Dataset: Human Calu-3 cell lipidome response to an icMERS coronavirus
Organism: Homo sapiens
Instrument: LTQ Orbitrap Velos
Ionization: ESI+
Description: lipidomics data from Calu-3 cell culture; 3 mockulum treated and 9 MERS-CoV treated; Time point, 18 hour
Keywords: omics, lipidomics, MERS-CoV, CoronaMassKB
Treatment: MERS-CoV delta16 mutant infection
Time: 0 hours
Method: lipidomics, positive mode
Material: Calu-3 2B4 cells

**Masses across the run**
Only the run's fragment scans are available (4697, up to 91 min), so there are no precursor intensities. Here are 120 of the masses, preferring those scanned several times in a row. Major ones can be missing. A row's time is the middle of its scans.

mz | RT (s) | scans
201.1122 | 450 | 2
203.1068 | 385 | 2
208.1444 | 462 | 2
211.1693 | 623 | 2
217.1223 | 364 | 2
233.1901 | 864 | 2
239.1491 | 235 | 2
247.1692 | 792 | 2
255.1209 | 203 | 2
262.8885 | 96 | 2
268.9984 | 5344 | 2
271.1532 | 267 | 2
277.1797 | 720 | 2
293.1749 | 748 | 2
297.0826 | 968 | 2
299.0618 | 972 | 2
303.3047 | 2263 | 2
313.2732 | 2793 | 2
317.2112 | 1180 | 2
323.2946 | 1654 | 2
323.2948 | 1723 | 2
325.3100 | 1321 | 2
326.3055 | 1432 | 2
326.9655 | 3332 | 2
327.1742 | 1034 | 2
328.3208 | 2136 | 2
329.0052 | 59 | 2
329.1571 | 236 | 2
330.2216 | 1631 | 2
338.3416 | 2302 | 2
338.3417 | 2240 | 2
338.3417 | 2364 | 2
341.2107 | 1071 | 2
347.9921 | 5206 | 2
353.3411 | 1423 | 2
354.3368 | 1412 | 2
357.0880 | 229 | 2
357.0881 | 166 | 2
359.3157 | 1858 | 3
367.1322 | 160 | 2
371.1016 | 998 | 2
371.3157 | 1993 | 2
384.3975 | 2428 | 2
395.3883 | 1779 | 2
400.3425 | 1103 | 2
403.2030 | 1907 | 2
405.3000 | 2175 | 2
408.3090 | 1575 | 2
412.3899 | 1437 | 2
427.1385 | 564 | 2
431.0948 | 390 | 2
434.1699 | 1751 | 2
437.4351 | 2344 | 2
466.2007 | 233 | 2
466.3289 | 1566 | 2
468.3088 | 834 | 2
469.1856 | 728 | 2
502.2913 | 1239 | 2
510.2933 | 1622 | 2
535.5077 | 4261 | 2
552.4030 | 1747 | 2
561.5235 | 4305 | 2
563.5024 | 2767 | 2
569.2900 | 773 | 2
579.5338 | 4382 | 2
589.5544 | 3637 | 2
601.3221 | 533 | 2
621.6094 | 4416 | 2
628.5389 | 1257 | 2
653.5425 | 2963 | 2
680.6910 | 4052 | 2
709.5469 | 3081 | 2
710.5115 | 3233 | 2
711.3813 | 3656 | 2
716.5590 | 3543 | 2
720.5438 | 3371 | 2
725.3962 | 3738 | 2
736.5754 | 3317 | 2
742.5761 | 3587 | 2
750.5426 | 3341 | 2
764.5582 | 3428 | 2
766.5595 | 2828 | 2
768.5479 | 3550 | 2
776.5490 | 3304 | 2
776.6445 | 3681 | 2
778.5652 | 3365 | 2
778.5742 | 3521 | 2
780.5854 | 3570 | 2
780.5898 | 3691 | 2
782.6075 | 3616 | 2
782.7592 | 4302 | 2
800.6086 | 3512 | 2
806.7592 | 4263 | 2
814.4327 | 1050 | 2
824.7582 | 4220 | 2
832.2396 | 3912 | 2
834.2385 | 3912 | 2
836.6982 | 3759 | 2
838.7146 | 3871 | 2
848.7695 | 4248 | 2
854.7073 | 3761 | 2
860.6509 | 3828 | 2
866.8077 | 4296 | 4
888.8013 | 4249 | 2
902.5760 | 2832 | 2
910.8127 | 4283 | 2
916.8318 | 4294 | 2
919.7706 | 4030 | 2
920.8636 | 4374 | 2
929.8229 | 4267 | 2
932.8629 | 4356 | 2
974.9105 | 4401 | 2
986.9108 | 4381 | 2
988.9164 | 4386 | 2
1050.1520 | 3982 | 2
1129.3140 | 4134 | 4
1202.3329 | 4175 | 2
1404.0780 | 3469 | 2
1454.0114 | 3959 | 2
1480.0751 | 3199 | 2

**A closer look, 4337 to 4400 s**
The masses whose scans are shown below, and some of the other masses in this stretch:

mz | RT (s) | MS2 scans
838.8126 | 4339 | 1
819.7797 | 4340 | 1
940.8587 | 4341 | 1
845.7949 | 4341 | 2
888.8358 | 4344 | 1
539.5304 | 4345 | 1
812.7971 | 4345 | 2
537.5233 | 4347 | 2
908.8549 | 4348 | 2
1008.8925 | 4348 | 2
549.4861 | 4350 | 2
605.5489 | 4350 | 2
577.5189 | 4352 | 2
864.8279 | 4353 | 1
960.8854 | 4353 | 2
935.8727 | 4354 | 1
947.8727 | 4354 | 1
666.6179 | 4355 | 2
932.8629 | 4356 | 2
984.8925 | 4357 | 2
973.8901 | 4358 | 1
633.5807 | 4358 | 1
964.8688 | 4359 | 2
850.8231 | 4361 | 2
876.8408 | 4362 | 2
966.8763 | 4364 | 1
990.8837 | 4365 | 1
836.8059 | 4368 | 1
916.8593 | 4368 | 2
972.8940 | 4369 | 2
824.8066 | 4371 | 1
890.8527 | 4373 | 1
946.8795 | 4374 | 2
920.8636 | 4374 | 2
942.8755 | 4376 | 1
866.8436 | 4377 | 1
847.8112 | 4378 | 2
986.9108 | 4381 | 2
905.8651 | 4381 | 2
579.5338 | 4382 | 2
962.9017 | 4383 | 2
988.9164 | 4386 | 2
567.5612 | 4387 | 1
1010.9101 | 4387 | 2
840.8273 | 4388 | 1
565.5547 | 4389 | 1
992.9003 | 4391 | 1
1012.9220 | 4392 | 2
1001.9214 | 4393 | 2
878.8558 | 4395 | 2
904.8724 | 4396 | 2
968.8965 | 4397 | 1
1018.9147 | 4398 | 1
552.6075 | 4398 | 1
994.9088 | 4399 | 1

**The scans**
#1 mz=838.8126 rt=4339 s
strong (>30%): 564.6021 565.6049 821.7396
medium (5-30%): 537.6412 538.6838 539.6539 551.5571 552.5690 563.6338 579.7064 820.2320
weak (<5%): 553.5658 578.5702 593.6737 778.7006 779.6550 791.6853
Tentative composition C53H106NO5+. The selected precursor is its M+2 isotope peak.

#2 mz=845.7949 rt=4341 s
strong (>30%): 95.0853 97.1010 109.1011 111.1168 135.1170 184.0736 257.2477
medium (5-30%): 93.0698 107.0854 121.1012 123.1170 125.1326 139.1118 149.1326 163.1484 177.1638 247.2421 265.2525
By mass alone: 163.1484 C12H19+, 149.1326 C11H17+, 139.1118 C9H15O+, 135.1170 C10H15+, 125.1326 C9H17+, 123.1170 C9H15+, 121.1012 C9H13+, 111.1168 C8H15+, 109.1011 C8H13+, 107.0854 C8H11+, 97.1010 C7H13+, 95.0853 C7H11+, 93.0698 C7H9+.

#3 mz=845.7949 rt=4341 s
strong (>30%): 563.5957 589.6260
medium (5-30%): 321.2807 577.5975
Tentative composition C55H105O5+. Another ion of the same compound would help confirm this.
Assigned peaks: m/z 589.6260 C41H81O+

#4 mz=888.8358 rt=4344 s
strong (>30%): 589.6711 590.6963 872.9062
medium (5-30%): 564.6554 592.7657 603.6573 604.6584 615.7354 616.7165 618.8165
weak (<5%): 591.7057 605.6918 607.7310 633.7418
Tentative composition C57H110NO5+. A better scan would help confirm this.

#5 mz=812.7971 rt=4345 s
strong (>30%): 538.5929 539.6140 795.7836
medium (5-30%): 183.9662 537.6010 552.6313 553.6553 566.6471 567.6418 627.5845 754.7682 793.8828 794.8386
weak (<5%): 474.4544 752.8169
Tentative composition C51H104NO5+. The selected precursor is its M+2 isotope peak.

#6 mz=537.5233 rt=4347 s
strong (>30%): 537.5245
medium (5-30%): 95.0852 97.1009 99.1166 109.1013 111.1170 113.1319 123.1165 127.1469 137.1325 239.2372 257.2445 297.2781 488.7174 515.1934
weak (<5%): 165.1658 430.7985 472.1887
Tentative composition C35H69O3+.
Assigned peaks: m/z 95.0852 C7H11+ | m/z 97.1009 C7H13+ | m/z 99.1166 C7H15+ | m/z 109.1013 C8H13+ | m/z 111.1170 C8H15+ | m/z 113.1319 C8H17+ | m/z 123.1165 C9H15+ | m/z 137.1325 C10H17+ | m/z 239.2372 C16H31O+ | m/z 297.2781 C19H37O2+ | m/z 537.5245 C35H69O3+ (precursor)

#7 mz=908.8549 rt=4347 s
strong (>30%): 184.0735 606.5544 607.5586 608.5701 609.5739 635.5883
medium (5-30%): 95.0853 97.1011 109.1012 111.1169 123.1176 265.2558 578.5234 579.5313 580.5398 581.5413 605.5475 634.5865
By mass alone: 123.1176 C9H15+, 111.1169 C8H15+, 109.1012 C8H13+, 97.1011 C7H13+, 95.0853 C7H11+.

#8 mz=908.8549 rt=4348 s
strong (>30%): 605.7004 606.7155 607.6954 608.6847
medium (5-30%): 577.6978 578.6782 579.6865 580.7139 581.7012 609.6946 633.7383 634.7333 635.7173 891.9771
Tentative composition C57H112NO6+. The selected precursor is its M+2 isotope peak.

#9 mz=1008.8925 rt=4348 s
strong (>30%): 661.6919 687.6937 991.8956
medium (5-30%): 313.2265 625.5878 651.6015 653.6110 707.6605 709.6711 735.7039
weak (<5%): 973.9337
Tentative composition C65H118NO6+. A better scan would help confirm this.
Assigned peaks: m/z 707.6605 C48H85NO2+• | m/z 709.6711 C45H89O5+ | m/z 735.7039 C51H91O2+ | m/z 991.8956 C65H117NO5+•

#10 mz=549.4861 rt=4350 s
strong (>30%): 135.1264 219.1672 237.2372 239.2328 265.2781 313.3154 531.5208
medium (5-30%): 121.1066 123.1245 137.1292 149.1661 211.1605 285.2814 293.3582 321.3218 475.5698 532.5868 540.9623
Composition C35H65O4+; not identified further. A better scan would help confirm this.

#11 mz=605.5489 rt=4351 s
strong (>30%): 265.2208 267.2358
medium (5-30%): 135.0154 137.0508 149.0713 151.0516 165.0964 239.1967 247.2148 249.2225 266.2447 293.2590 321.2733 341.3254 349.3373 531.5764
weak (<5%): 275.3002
Composition C39H73O4+; not identified further. A better scan would help confirm this.

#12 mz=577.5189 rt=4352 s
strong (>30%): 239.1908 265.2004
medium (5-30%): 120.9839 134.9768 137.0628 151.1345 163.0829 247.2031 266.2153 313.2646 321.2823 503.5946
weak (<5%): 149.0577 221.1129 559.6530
Tentative composition C37H69O4+. A better scan would help confirm this.

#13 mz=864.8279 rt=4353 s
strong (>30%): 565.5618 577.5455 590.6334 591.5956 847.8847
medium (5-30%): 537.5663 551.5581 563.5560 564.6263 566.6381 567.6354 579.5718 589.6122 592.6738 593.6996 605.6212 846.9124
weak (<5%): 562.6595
Tentative composition C55H108NO5+. The selected precursor is its M+2 isotope peak.

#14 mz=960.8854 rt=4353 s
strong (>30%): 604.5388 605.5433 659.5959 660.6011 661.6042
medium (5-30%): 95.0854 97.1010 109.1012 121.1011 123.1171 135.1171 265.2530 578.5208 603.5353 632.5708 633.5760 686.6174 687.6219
Composition C61H116NO6+; not identified further. The selected precursor is its M+2 isotope peak.

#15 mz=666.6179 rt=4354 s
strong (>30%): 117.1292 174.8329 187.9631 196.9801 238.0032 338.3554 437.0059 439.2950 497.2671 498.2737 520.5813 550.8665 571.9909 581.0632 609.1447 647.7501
Composition C45H80NO2+; not identified further. A better scan would help confirm this.

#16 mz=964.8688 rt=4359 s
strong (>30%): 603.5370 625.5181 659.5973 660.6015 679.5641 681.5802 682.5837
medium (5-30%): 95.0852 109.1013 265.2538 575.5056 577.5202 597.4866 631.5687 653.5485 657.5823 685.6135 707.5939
Tentative composition C63H114NO5+. A better scan would help confirm this.
Assigned peaks: m/z 95.0852 C7H11+ | m/z 109.1013 C8H13+ | m/z 265.2538 C18H33O+ | m/z 577.5202 C37H69O4+ | m/z 597.4866 C39H65O4+ | m/z 625.5181 C41H69O4+ | m/z 653.5485 C43H73O4+ | m/z 657.5823 C43H77O4+ | m/z 659.5973 C43H79O4+ | m/z 679.5641 C45H75O4+ | m/z 681.5802 C45H77O4+ | m/z 685.6135 C45H81O4+

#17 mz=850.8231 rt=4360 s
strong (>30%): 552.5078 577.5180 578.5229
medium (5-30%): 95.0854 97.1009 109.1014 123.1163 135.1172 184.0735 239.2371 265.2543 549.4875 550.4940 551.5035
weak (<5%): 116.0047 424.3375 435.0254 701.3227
Tentative composition C54H108NO5+.

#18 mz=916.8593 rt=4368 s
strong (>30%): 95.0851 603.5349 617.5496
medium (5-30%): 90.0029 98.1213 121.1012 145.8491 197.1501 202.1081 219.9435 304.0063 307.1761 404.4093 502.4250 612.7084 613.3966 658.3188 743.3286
Tentative composition C59H112NO5+. The selected precursor is its M+2 isotope peak.

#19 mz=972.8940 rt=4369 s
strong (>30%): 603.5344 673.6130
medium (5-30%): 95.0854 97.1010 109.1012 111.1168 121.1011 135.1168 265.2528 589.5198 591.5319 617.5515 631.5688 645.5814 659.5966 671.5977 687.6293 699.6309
triacylglycerol; TG 59:3; C62H114O6; [M+NH4]+. Only the total of carbons and double bonds is known.
Assigned peaks: m/z 95.0854 C7H11+ | m/z 97.1010 C7H13+ | m/z 109.1012 C8H13+ | m/z 111.1168 C8H15+ | m/z 121.1011 C9H13+ | m/z 135.1168 C10H15+ | m/z 265.2528 C18H33O+ | m/z 589.5198 C38H69O4+ | m/z 603.5344 C39H71O4+ | m/z 617.5515 C40H73O4+ | m/z 631.5688 C41H75O4+ | m/z 645.5814 C42H77O4+ | m/z 659.5966 C43H79O4+ | m/z 671.5977 C44H79O4+ | m/z 673.6130 C44H81O4+ | m/z 687.6293 C45H83O4+ | m/z 699.6309 C46H83O4+

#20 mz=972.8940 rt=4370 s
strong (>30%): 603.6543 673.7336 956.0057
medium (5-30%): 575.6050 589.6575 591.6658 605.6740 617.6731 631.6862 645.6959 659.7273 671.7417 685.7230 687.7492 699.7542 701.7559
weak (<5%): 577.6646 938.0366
Tentative composition C62H118NO6+.

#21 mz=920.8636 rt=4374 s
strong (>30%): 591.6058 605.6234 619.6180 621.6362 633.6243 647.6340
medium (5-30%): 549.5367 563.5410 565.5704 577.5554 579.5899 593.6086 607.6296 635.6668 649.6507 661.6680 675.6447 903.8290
Tentative composition C58H114NO6+.

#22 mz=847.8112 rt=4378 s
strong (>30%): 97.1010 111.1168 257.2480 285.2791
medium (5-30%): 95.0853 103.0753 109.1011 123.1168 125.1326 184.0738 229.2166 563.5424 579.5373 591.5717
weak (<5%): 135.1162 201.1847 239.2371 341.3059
Tentative composition C55H107O5+.
Assigned peaks: m/z 95.0853 C7H11+ | m/z 97.1010 C7H13+ | m/z 103.0753 C5H11O2+ | m/z 109.1011 C8H13+ | m/z 111.1168 C8H15+ | m/z 123.1168 C9H15+ | m/z 125.1326 C9H17+ | m/z 135.1162 C10H15+ | m/z 201.1847 C12H25O2+ | m/z 229.2166 C14H29O2+ | m/z 239.2371 C16H31O+ | m/z 257.2480 C16H33O2+ | m/z 285.2791 C18H37O2+ | m/z 341.3059 C21H41O3+ | m/z 563.5424 C37H71O3+ | m/z 579.5373 C37H71O4+ | m/z 591.5717 C39H75O3+

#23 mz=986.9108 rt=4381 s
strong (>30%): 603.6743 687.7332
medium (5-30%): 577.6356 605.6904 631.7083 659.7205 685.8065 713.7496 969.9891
Composition C63H120NO6+; not identified further. A better scan would help confirm this.

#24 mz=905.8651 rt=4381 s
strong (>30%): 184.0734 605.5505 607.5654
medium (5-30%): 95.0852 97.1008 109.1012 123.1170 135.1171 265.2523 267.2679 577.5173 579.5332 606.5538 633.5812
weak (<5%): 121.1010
By mass alone: 135.1171 C10H15+, 123.1170 C9H15+, 109.1012 C8H13+, 97.1008 C7H13+, 95.0852 C7H11+.

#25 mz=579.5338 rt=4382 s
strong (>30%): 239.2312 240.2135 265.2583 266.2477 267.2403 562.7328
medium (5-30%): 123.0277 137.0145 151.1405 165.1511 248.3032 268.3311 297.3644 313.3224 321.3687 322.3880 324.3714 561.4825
Composition C37H71O4+; not identified further. A better scan would help confirm this.

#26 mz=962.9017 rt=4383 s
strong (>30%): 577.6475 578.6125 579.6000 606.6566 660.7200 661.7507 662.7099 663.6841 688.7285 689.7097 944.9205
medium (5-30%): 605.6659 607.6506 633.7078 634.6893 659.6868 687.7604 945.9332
Composition C61H118NO6+; not identified further. The selected precursor is its M+2 isotope peak.

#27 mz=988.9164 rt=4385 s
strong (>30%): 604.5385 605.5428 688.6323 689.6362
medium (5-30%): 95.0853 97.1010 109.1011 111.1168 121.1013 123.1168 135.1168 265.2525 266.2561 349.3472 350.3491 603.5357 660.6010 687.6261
Tentative composition C63H120NO6+. The selected precursor is its M+2 isotope peak.

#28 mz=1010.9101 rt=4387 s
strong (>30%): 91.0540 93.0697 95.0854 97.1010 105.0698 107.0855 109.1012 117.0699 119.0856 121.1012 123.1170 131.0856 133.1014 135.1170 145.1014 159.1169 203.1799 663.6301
Tentative composition C65H120NO6+.
Assigned peaks: m/z 91.0540 C7H7+ | m/z 93.0697 C7H9+ | m/z 95.0854 C7H11+ | m/z 97.1010 C7H13+ | m/z 105.0698 C8H9+ | m/z 107.0855 C8H11+ | m/z 109.1012 C8H13+ | m/z 117.0699 C9H9+ | m/z 119.0856 C9H11+ | m/z 121.1012 C9H13+ | m/z 123.1170 C9H15+ | m/z 131.0856 C10H11+ | m/z 133.1014 C10H13+ | m/z 135.1170 C10H15+ | m/z 145.1014 C11H13+ | m/z 159.1169 C12H15+ | m/z 203.1799 C15H23+ | m/z 663.6301 C43H83O4+

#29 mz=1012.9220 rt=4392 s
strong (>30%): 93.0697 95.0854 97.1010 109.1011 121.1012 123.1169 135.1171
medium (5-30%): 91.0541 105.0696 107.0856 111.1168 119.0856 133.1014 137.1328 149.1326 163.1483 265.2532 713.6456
Lipid: TG 62:4 (C65H118O6, [M+NH4]+). Only the total of carbons and double bonds is known.
Assigned peaks: m/z 91.0541 C7H7+ | m/z 93.0697 C7H9+ | m/z 95.0854 C7H11+ | m/z 97.1010 C7H13+ | m/z 105.0696 C8H9+ | m/z 107.0856 C8H11+ | m/z 109.1011 C8H13+ | m/z 111.1168 C8H15+ | m/z 119.0856 C9H11+ | m/z 121.1012 C9H13+ | m/z 123.1169 C9H15+ | m/z 133.1014 C10H13+ | m/z 135.1171 C10H15+ | m/z 137.1328 C10H17+ | m/z 149.1326 C11H17+ | m/z 163.1483 C12H19+ | m/z 265.2532 C18H33O+ | m/z 713.6456 C47H85O4+

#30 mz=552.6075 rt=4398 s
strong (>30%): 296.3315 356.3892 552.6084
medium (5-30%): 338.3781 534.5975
Composition C37H78NO+; not identified further.
Assigned peaks: m/z 296.3315 C20H42N+ | m/z 338.3781 C23H48N+ | m/z 356.3892 C23H50NO+ | m/z 534.5975 C37H76N+ (loss of H2O) | m/z 552.6084 C37H78NO+ (precursor)

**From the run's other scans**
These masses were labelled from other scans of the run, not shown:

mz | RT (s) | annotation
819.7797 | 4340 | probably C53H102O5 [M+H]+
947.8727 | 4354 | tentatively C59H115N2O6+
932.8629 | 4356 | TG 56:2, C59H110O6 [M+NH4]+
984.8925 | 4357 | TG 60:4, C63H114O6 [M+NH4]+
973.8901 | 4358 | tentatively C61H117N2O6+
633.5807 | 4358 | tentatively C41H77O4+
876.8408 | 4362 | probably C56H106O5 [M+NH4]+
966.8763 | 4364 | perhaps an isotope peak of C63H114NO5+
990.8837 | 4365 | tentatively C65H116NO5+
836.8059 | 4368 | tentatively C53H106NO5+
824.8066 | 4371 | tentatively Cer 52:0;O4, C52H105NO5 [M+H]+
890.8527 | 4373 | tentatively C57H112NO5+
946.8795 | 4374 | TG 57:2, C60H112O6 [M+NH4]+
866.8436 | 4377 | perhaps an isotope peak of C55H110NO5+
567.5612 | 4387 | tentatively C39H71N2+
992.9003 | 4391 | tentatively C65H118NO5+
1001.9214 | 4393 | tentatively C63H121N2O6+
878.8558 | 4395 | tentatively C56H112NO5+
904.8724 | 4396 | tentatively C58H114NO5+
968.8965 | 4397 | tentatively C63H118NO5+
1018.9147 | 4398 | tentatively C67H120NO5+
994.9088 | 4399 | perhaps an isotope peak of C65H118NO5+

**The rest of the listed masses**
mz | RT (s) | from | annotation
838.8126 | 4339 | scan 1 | perhaps an isotope peak of C53H106NO5+
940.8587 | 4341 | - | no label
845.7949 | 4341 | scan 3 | tentatively C55H105O5+
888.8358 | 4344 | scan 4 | tentatively C57H110NO5+
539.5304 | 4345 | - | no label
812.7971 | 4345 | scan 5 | perhaps an isotope peak of C51H104NO5+
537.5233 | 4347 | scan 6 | tentatively C35H69O3+
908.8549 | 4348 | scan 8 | perhaps an isotope peak of C57H112NO6+
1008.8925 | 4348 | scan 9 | tentatively C65H118NO6+
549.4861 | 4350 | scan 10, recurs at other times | probably C35H65O4+ (perhaps background, or a peak's tail)
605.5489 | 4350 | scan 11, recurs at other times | probably C39H73O4+ (perhaps background, or a peak's tail)
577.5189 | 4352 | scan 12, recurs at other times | tentatively C37H69O4+ (perhaps background, or a peak's tail)
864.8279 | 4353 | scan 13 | perhaps an isotope peak of C55H108NO5+
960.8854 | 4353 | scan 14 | perhaps an isotope peak of C61H116NO6+
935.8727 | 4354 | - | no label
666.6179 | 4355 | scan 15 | probably C45H80NO2+
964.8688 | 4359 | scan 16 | tentatively C63H114NO5+
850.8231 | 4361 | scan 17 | tentatively C54H108NO5+
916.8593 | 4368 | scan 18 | perhaps an isotope peak of C59H112NO5+
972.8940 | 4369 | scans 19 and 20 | TG 59:3, C62H114O6 [M+NH4]+
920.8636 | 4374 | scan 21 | tentatively C58H114NO6+
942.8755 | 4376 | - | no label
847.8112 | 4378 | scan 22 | tentatively C55H107O5+
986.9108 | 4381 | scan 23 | probably C63H120NO6+
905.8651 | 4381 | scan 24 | no label
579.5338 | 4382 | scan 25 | probably C37H71O4+
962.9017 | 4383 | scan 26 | perhaps an isotope peak of C61H118NO6+
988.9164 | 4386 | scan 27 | perhaps an isotope peak of C63H120NO6+
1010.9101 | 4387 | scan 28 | tentatively C65H120NO6+
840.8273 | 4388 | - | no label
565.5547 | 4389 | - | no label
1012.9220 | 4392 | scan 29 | TG 62:4, C65H118O6 [M+NH4]+
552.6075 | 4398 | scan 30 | C37H78NO+